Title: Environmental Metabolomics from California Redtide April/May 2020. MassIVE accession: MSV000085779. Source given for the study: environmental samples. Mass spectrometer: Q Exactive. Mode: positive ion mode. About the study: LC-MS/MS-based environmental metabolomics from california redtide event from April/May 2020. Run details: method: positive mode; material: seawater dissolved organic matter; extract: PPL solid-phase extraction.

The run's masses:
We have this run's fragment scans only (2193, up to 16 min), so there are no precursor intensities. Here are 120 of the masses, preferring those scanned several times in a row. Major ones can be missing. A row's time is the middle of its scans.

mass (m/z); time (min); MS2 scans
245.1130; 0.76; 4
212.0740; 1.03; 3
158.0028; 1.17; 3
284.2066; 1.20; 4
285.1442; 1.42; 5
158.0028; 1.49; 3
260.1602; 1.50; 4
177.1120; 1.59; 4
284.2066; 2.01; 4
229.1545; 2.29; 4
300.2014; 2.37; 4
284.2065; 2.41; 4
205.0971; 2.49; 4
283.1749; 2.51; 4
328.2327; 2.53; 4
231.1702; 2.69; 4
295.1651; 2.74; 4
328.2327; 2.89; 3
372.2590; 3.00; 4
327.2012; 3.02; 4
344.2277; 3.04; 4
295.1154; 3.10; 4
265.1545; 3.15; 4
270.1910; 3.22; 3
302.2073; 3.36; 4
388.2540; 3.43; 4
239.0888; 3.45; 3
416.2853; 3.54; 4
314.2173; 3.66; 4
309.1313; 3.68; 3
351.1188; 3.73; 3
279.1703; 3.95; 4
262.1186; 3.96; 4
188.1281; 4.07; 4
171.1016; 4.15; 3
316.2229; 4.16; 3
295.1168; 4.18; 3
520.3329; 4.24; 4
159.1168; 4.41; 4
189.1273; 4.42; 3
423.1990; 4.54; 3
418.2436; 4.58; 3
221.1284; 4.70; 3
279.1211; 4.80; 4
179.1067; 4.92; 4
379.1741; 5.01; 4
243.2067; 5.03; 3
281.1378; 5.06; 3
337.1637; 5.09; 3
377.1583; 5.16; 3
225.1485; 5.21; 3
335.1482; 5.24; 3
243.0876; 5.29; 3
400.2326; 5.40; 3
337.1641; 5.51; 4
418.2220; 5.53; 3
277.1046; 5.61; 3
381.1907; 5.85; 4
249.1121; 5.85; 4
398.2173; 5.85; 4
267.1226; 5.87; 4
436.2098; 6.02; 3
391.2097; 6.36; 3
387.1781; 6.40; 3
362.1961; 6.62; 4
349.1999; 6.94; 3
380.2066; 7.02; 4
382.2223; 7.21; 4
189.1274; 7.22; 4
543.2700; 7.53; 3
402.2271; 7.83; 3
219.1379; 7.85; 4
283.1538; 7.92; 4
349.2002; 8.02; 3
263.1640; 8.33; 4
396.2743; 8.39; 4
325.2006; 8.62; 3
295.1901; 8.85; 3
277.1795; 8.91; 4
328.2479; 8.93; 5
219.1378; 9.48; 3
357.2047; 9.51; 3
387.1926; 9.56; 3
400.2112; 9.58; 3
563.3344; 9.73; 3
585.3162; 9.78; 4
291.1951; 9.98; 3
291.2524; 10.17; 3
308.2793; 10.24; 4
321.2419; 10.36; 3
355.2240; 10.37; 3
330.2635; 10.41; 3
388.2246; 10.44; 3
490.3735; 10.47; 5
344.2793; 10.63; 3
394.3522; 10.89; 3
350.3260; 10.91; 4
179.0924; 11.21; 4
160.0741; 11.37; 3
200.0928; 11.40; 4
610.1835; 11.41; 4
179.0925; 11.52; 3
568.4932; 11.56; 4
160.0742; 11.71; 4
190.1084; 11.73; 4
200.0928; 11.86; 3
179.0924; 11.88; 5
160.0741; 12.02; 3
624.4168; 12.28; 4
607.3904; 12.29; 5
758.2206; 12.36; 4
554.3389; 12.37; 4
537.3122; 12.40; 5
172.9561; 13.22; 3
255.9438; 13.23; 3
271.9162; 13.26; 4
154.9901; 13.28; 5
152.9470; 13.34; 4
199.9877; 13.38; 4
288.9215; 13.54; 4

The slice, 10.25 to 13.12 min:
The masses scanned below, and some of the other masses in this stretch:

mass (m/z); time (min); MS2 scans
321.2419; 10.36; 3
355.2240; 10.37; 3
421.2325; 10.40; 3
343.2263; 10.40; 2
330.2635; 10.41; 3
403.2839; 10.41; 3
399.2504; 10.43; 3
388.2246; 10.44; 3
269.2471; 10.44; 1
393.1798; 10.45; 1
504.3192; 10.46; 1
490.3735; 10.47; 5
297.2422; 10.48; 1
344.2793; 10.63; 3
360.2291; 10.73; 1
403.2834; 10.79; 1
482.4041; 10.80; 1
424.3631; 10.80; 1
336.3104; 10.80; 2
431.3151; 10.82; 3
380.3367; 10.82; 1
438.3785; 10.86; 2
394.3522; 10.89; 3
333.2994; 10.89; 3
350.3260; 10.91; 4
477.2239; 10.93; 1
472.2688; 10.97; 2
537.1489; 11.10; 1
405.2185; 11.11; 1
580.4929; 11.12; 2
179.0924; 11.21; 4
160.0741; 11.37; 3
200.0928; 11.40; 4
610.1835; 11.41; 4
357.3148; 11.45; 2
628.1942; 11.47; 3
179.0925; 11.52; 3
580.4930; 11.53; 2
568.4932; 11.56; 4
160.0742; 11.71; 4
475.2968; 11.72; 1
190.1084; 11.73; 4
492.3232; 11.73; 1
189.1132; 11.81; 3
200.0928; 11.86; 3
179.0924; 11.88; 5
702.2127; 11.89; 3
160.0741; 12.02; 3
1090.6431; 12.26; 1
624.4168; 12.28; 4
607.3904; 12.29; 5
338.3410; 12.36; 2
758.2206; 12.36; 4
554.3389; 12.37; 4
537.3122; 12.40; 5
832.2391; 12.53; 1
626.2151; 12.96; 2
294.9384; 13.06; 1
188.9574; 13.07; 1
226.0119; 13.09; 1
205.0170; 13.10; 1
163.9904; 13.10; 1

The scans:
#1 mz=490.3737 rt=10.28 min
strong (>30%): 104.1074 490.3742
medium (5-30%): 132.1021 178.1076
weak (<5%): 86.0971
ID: The ion is C26H52NO7+.
Fragment ions: m/z 490.3742 C26H52NO7+ (precursor); m/z 178.1076 C7H16NO4+; m/z 132.1021 C6H14NO2+; m/z 104.1074 C5H14NO+; m/z 86.0971 C5H12N+

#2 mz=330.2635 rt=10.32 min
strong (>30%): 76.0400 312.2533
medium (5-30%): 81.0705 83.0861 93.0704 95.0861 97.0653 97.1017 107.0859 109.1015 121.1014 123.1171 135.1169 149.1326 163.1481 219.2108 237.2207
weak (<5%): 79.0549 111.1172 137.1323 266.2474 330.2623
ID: [M+H]+, C18H35NO4, C(C(=O)NCC(=O)O)C(O)CCCCCCCCCCCCC, 3-hydroxyhexadecanoyl glycine [level 2] Chain isomers are possible.
Fragment ions: m/z 330.2623 C18H36NO4+ (precursor); m/z 312.2533 C18H34NO3+ (loss of H2O); m/z 266.2474 C17H32NO+ (loss of CH2O2 + H2O); m/z 219.2108 C16H27+; m/z 163.1481 C12H19+; m/z 149.1326 C11H17+; m/z 137.1323 C10H17+ (loss of C8H19NO4); m/z 135.1169 C10H15+; m/z 123.1171 C9H15+; m/z 111.1172 C8H15+; m/z 109.1015 C8H13+; m/z 107.0859 C8H11+; m/z 97.1017 C7H13+; m/z 97.0653 C6H9O+; m/z 95.0861 C7H11+; m/z 93.0704 C7H9+; m/z 83.0861 C6H11+; m/z 81.0705 C6H9+; m/z 79.0549 C6H7+; m/z 76.0400 C2H6NO2+

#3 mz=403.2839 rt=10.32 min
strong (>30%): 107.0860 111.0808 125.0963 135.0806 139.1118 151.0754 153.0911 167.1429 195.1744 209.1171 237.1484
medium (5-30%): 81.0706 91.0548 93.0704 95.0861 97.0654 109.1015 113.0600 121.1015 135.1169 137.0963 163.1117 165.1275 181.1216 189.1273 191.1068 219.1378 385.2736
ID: The ion is C25H39O4+.
Fragment ions: m/z 385.2736 C25H37O3+ (loss of H2O); m/z 237.1484 C14H21O3+ (loss of C11H18O); m/z 219.1378 C14H19O2+ (loss of C11H20O2); m/z 209.1171 C12H17O3+ (loss of C13H22O); m/z 195.1744 C13H23O+; m/z 191.1068 C12H15O2+; m/z 189.1273 C13H17O+; m/z 167.1429 C11H19O+; m/z 165.1275 C11H17O+; m/z 163.1117 C11H15O+; m/z 153.0911 C9H13O2+; m/z 151.0754 C9H11O2+; m/z 139.1118 C9H15O+; m/z 137.0963 C9H13O+; m/z 135.1169 C10H15+; m/z 125.0963 C8H13O+; m/z 113.0600 C6H9O2+; m/z 111.0808 C7H11O+; m/z 109.1015 C8H13+; m/z 107.0860 C8H11+; m/z 97.0654 C6H9O+; m/z 95.0861 C7H11+; m/z 93.0704 C7H9+; m/z 91.0548 C7H7+; m/z 81.0706 C6H9+

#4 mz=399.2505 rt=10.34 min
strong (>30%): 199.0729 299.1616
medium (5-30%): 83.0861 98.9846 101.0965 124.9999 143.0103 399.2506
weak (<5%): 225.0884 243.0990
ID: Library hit: Tri(butoxyethyl)phosphate; C18H39O7P; [M+H]+; CCCCOCCOP(=O)(OCCOCCCC)OCCOCCCC.
Fragment ions: m/z 399.2506 C18H40O7P+ (precursor); m/z 299.1616 C12H28O6P+ (piece *OP(=O)(OCCOCCCC)OCCOCCCC); m/z 243.0990 C8H20O6P+ (loss of C10H20O); m/z 225.0884 C8H18O5P+ (loss of C10H22O2); m/z 199.0729 C6H16O5P+; m/z 143.0103 C2H8O5P+; m/z 124.9999 C2H6O4P+; m/z 101.0965 C6H13O+ (piece *CCOCCCC); m/z 98.9846 H4O4P+; m/z 83.0861 C6H11+

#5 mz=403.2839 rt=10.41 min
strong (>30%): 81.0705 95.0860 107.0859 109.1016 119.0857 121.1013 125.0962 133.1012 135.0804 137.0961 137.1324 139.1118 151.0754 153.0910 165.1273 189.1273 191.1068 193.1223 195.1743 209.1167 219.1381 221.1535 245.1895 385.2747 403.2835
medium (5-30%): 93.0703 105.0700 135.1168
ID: The ion is C25H39O4+.
Fragment ions: m/z 403.2835 C25H39O4+ (precursor); m/z 385.2747 C25H37O3+ (loss of H2O); m/z 245.1895 C17H25O+ (loss of C8H14O3); m/z 221.1535 C14H21O2+ (loss of C11H18O2); m/z 219.1381 C14H19O2+ (loss of C11H20O2); m/z 209.1167 C12H17O3+ (loss of C13H22O); m/z 195.1743 C13H23O+; m/z 193.1223 C12H17O2+; m/z 191.1068 C12H15O2+; m/z 189.1273 C13H17O+; m/z 165.1273 C11H17O+; m/z 153.0910 C9H13O2+; m/z 151.0754 C9H11O2+; m/z 139.1118 C9H15O+; m/z 137.1324 C10H17+; m/z 137.0961 C9H13O+; m/z 135.1168 C10H15+; m/z 125.0962 C8H13O+; m/z 119.0857 C9H11+; m/z 109.1016 C8H13+; m/z 107.0859 C8H11+; m/z 105.0700 C8H9+; m/z 95.0860 C7H11+; m/z 93.0703 C7H9+; m/z 81.0705 C6H9+

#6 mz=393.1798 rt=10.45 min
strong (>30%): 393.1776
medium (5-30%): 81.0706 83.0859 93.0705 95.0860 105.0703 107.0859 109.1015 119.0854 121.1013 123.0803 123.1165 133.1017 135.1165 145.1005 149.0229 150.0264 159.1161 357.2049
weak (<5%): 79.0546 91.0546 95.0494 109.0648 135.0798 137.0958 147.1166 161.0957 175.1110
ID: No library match. No confident formula. Mass differences fit HCl to 357.2049. Fragments with one fitting formula: 147.1166 C11H15+, 135.1165 C10H15+, 123.1165 C9H15+, 123.0803 C8H11O+, 119.0854 C9H11+, 109.1015 C8H13+, 109.0648 C7H9O+, 107.0859 C8H11+, 105.0703 C8H9+, 95.0860 C7H11+, 95.0494 C6H7O+, 93.0705 C7H9+, 91.0546 C7H7+, 83.0859 C6H11+, 81.0706 C6H9+, 79.0546 C6H7+. Possible markers: 91.0546 (benzyl or tropylium).

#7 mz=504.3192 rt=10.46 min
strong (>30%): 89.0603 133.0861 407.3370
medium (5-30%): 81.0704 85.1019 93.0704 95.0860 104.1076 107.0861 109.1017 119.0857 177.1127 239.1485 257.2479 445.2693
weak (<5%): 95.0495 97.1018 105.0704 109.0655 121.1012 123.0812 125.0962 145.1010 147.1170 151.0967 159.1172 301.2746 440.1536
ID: Likely C12-alkyl-5-ethoxy-sulfate, CCCCCCCCCCCCOCCOCCOCCOCCOCCOS(=O)(=O)O or a close isomer (C22H46O9S, [M+NH4]+).
Fragment ions: m/z 407.3370 C22H47O6+ (loss of H3NO3S); m/z 301.2746 C18H37O3+; m/z 257.2479 C16H33O2+; m/z 239.1485 C10H23O6+; m/z 177.1127 C8H17O4+; m/z 123.0812 C8H11O+; m/z 119.0857 C9H11+; m/z 109.1017 C8H13+; m/z 109.0655 C7H9O+; m/z 107.0861 C8H11+; m/z 95.0860 C7H11+; m/z 95.0495 C6H7O+; m/z 93.0704 C7H9+; m/z 89.0603 C4H9O2+; m/z 85.1019 C6H13+; m/z 81.0704 C6H9+

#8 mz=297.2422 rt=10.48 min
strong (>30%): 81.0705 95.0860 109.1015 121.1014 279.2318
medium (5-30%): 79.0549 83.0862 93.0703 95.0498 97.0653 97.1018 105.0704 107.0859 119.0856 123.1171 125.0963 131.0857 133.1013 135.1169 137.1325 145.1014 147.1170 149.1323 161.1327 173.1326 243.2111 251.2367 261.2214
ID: The ion is C18H33O3+.
Fragment ions: m/z 279.2318 C18H31O2+ (loss of H2O); m/z 261.2214 C18H29O+ (loss of 2 H2O); m/z 251.2367 C17H31O+ (loss of CH2O2); m/z 243.2111 C18H27+ (loss of 3 H2O); m/z 161.1327 C12H17+; m/z 149.1323 C11H17+ (loss of C7H16O3); m/z 147.1170 C11H15+; m/z 137.1325 C10H17+ (loss of C8H16O3); m/z 135.1169 C10H15+ (loss of C8H18O3); m/z 131.0857 C10H11+; m/z 125.0963 C8H13O+ (loss of C10H20O2); m/z 123.1171 C9H15+ (loss of C9H18O3); m/z 119.0856 C9H11+; m/z 109.1015 C8H13+ (loss of C10H20O3); m/z 107.0859 C8H11+ (loss of C10H22O3); m/z 105.0704 C8H9+; m/z 97.1018 C7H13+; m/z 97.0653 C6H9O+; m/z 95.0860 C7H11+; m/z 95.0498 C6H7O+; m/z 93.0703 C7H9+; m/z 83.0862 C6H11+; m/z 81.0705 C6H9+; m/z 79.0549 C6H7+

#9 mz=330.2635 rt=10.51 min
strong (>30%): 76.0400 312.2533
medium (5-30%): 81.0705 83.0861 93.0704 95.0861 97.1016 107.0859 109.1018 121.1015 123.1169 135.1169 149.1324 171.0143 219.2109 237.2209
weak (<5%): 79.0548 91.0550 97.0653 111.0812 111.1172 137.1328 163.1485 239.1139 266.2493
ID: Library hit: 3-hydroxyhexadecanoyl glycine; C18H35NO4; [M+H]+; CCCCCCCCCCCCCC(O)CC(=O)NCC(=O)O. Chain, branch and double-bond positions are not determined.
Fragment ions: m/z 312.2533 C18H34NO3+ (loss of H2O); m/z 237.2209 C16H29O+ (loss of C2H7NO3); m/z 219.2109 C16H27+; m/z 163.1485 C12H19+; m/z 149.1324 C11H17+; m/z 137.1328 C10H17+ (loss of C8H19NO4); m/z 135.1169 C10H15+; m/z 123.1169 C9H15+; m/z 111.1172 C8H15+; m/z 111.0812 C7H11O+; m/z 109.1018 C8H13+; m/z 107.0859 C8H11+; m/z 97.1016 C7H13+; m/z 97.0653 C6H9O+; m/z 95.0861 C7H11+; m/z 93.0704 C7H9+; m/z 83.0861 C6H11+; m/z 81.0705 C6H9+; m/z 79.0548 C6H7+; m/z 76.0400 C2H6NO2+

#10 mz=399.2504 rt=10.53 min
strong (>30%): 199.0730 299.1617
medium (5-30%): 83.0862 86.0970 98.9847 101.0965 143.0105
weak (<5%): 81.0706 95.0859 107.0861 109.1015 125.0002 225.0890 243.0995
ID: [M+H]+ of C18H39O7P. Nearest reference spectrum Tri(butoxyethyl)phosphate, O=P(OCCOCCCC)(OCCOCCCC)OCCOCCCC; the fit is partial, so an isomer is as likely.
Fragment ions: m/z 299.1617 C12H28O6P+ (loss of C6H12O); m/z 243.0995 C8H20O6P+ (loss of C10H20O); m/z 225.0890 C8H18O5P+ (loss of C10H22O2); m/z 199.0730 C6H16O5P+; m/z 143.0105 C2H8O5P+; m/z 125.0002 C2H6O4P+; m/z 101.0965 C6H13O+; m/z 98.9847 H4O4P+; m/z 83.0862 C6H11+

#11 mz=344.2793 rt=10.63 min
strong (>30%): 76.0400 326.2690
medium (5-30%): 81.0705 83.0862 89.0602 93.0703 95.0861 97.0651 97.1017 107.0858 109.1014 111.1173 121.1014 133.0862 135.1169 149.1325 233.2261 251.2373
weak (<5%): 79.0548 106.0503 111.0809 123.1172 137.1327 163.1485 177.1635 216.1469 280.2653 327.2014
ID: The ion is C19H38NO4+. Likely class: Carboxylic acids and derivatives.
Fragment ions: m/z 326.2690 C19H36NO3+ (loss of H2O); m/z 251.2373 C17H31O+ (loss of C2H7NO3); m/z 233.2261 C17H29+; m/z 149.1325 C11H17+; m/z 135.1169 C10H15+; m/z 111.1173 C8H15+; m/z 109.1014 C8H13+; m/z 107.0858 C8H11+; m/z 97.1017 C7H13+; m/z 97.0651 C6H9O+; m/z 95.0861 C7H11+; m/z 93.0703 C7H9+; m/z 83.0862 C6H11+; m/z 81.0705 C6H9+; m/z 79.0548 C6H7+; m/z 76.0400 C2H6NO2+

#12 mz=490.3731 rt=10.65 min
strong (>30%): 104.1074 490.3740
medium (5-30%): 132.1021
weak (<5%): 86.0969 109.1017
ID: The ion is C26H52NO7+.
Fragment ions: m/z 490.3740 C26H52NO7+ (precursor); m/z 132.1021 C6H14NO2+; m/z 104.1074 C5H14NO+

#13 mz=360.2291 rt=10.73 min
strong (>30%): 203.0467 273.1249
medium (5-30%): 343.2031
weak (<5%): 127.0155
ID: Best ion formula, uncertain: C18H35NO4P+.
Fragment ions: m/z 343.2031 C18H32O4P+ (loss of NH3); m/z 273.1249 C13H22O4P+ (loss of C5H13N); m/z 203.0467 C8H12O4P+ (loss of C10H23N)
Ranked candidates for C18H31O4P [M+NH4]+: CCC(C)(C)c1ccc(OP(=O)(OC)OC)c(C(C)(C)CC)c1 (in silico) 0.18; something else 0.82

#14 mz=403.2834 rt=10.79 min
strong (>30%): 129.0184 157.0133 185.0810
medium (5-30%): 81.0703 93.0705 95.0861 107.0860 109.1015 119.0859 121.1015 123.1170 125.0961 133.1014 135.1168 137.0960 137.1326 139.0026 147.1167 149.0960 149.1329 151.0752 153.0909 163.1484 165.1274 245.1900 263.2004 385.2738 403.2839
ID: Best ion formula, uncertain: C25H39O4+.
Fragment ions: m/z 403.2839 C25H39O4+ (precursor); m/z 385.2738 C25H37O3+ (loss of H2O); m/z 263.2004 C17H27O2+ (loss of C8H12O2); m/z 245.1900 C17H25O+ (loss of C8H14O3); m/z 185.0810 C9H13O4+; m/z 165.1274 C11H17O+; m/z 163.1484 C12H19+; m/z 153.0909 C9H13O2+; m/z 151.0752 C9H11O2+; m/z 149.1329 C11H17+; m/z 149.0960 C10H13O+; m/z 147.1167 C11H15+; m/z 137.1326 C10H17+; m/z 137.0960 C9H13O+; m/z 135.1168 C10H15+; m/z 129.0184 C5H5O4+; m/z 125.0961 C8H13O+; m/z 123.1170 C9H15+; m/z 119.0859 C9H11+; m/z 109.1015 C8H13+; m/z 107.0860 C8H11+; m/z 95.0861 C7H11+; m/z 93.0705 C7H9+; m/z 81.0703 C6H9+

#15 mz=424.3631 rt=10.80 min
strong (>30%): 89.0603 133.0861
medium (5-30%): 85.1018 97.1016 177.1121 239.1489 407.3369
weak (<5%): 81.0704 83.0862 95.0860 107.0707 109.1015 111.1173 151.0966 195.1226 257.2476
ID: Likely Laureth-5, CCCCCCCCCCCCOCCOCCOCCOCCOCCO or a close isomer (C22H46O6, [M+NH4]+).
Fragment ions: m/z 407.3369 C22H47O6+ (loss of NH3); m/z 239.1489 C10H23O6+ (loss of C12H27N); m/z 151.0966 C6H15O4+; m/z 97.1016 C7H13+; m/z 85.1018 C6H13+

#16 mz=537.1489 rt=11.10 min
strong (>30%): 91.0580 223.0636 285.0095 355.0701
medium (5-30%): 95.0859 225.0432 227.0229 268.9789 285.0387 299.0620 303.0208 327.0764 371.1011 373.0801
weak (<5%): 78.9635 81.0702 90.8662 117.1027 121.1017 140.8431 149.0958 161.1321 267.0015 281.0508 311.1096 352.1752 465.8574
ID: Likely siloxane background ion.

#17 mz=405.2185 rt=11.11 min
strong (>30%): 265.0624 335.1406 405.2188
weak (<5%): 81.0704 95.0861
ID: Likely formula C23H33O4P ([M+H]+, ion C23H34O4P+).
Fragment ions: m/z 405.2188 C23H34O4P+ (precursor); m/z 335.1406 C18H24O4P+ (loss of C5H10); m/z 265.0624 C13H14O4P+ (loss of C10H20)
Ranked candidates for C23H33O4P [M+H]+: CCC(C)(C)c1ccc(OP(=O)(OC)Oc2ccc(C(C)(C)CC)cc2)cc1 (in silico) 0.18; something else 0.82

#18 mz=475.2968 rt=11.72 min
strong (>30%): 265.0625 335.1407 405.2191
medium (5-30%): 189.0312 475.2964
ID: Best ion formula, uncertain: C28H44O4P+.
Fragment ions: m/z 475.2964 C28H44O4P+ (precursor); m/z 405.2191 C23H34O4P+ (loss of C5H10); m/z 335.1407 C18H24O4P+ (loss of C10H20); m/z 265.0625 C13H14O4P+; m/z 189.0312 C7H10O4P+

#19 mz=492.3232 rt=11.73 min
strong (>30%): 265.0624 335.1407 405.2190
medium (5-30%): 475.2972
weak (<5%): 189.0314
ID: Best ion formula, uncertain: C28H47NO4P+. This ion alone may not settle the call.
Fragment ions: m/z 475.2972 C28H44O4P+ (loss of NH3); m/z 405.2190 C23H34O4P+ (loss of C5H13N); m/z 335.1407 C18H24O4P+ (loss of C10H23N); m/z 265.0624 C13H14O4P+

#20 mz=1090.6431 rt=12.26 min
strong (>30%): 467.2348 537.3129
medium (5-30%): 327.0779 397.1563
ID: Best ion formula, uncertain: C66H94NO8P2+. This ion alone may not settle the call. Some main peaks are unassigned, so the spectrum may be mixed.

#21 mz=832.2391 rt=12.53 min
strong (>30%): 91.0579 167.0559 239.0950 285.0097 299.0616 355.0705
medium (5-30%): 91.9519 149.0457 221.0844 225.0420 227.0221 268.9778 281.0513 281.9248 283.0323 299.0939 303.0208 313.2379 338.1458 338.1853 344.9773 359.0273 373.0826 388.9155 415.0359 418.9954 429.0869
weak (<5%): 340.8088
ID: Likely siloxane background ion.

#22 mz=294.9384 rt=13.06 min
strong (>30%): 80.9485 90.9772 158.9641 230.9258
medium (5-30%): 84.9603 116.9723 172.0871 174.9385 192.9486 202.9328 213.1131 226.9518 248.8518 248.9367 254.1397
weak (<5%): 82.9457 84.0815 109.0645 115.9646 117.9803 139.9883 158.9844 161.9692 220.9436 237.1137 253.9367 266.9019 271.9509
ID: Likely salt cluster ion.

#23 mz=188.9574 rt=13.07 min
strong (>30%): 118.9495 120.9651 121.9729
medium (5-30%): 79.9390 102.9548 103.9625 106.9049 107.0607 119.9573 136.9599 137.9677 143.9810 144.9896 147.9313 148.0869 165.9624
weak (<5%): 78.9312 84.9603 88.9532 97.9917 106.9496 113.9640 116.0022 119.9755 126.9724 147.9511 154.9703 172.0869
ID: Likely inorganic or metal-containing ion.

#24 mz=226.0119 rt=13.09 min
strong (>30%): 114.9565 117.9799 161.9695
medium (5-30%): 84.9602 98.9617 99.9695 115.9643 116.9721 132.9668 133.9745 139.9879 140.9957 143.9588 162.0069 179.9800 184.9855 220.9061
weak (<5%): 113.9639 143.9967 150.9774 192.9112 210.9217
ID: Likely inorganic or metal-containing ion.

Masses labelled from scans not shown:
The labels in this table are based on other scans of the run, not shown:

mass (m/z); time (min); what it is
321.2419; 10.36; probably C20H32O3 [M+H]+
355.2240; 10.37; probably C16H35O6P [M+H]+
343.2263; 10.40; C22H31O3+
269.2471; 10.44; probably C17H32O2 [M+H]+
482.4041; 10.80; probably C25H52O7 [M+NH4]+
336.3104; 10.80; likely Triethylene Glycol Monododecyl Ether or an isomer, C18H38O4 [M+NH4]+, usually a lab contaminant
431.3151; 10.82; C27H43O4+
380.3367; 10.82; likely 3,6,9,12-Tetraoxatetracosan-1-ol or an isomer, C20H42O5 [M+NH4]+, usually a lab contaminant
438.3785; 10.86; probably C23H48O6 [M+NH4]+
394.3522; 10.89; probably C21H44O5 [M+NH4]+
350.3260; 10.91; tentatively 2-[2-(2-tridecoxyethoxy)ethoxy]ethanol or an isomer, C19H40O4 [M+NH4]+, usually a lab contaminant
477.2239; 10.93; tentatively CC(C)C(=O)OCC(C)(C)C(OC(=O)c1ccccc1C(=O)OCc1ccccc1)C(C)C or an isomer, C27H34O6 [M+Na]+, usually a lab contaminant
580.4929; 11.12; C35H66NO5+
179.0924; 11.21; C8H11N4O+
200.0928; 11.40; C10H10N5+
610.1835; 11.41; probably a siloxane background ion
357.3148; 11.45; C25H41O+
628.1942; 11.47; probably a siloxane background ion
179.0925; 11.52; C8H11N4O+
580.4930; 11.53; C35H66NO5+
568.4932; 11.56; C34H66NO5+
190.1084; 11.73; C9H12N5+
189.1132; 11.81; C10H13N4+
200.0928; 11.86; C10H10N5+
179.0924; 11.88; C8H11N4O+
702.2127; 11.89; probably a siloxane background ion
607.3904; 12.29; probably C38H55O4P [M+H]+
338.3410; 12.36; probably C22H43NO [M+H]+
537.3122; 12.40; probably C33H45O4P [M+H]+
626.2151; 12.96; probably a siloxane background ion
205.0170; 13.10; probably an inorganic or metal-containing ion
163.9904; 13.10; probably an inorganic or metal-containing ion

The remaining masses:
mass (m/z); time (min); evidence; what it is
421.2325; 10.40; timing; probably [M+Na]+ of the molecule that gives 399.2504 (putatively Tri(butoxyethyl)phosphate), usually a lab contaminant
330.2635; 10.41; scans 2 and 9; putatively 3-hydroxyhexadecanoyl glycine or an isomer, C18H35NO4 [M+H]+
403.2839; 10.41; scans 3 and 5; C25H39O4+
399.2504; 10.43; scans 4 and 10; putatively Tri(butoxyethyl)phosphate, C18H39O7P [M+H]+, usually a lab contaminant
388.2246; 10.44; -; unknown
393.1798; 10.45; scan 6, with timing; probably [M+K]+ of the molecule that gives 355.2240 (C16H35O6P)
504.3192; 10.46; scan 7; likely C12-alkyl-5-ethoxy-sulfate or an isomer, C22H46O9S [M+NH4]+, usually a lab contaminant
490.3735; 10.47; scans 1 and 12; C26H52NO7+
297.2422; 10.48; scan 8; C18H33O3+
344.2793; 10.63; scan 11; C19H38NO4+
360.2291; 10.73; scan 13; tentatively C18H35NO4P+
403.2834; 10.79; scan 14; tentatively C25H39O4+
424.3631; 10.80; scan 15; likely Laureth-5 or an isomer, C22H46O6 [M+NH4]+, usually a lab contaminant
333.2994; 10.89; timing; probably [M+H]+ of the molecule that gives 350.3260 (tentatively 2-[2-(2-tridecoxyethoxy)ethoxy]ethanol or an isomer), usually a lab contaminant
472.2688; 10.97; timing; probably [M+NH4]+ of the molecule that gives 477.2239 (C27H34O6), usually a lab contaminant
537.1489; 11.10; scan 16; probably a siloxane background ion
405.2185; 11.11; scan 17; probably C23H33O4P [M+H]+
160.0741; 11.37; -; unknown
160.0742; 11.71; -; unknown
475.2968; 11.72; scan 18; tentatively C28H44O4P+
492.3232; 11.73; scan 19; tentatively C28H47NO4P+
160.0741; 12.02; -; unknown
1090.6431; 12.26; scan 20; tentatively C66H94NO8P2+ (the spectrum may be mixed)
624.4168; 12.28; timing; probably [M+NH4]+ of the molecule that gives 607.3904 (C38H55O4P)
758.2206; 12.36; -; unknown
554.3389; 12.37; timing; probably [M+NH4]+ of the molecule that gives 537.3122 (C33H45O4P)
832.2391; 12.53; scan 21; probably a siloxane background ion
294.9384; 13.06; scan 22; probably a salt cluster ion
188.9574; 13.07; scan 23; probably an inorganic or metal-containing ion
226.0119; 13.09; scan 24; probably an inorganic or metal-containing ion

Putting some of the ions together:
- At 10.37 min, 2 masses probably come from one molecule, C16H35O6P: 355.2240 [M+H]+ and 393.1798 [M+K]+.
- At 10.43 min, 2 masses probably come from one molecule, putatively Tri(butoxyethyl)phosphate (C18H39O7P), usually a lab contaminant: 399.2504 [M+H]+ and 421.2325 [M+Na]+.
- At 10.91 min, 2 masses probably come from one molecule, tentatively 2-[2-(2-tridecoxyethoxy)ethoxy]ethanol or an isomer (C19H40O4), usually a lab contaminant: 350.3260 [M+NH4]+ and 333.2994 [M+H]+.
- At 10.93 min, 2 masses probably come from one molecule, tentatively CC(C)C(=O)OCC(C)(C)C(OC(=O)c1ccccc1C(=O)OCc1ccccc1)C(C)C or an isomer (C27H34O6), usually a lab contaminant: 477.2239 [M+Na]+ and 472.2688 [M+NH4]+.
- At 12.29 min, 2 masses probably come from one molecule, C38H55O4P: 607.3904 [M+H]+ and 624.4168 [M+NH4]+.
- At 12.40 min, 2 masses probably come from one molecule, C33H45O4P: 537.3122 [M+H]+ and 554.3389 [M+NH4]+.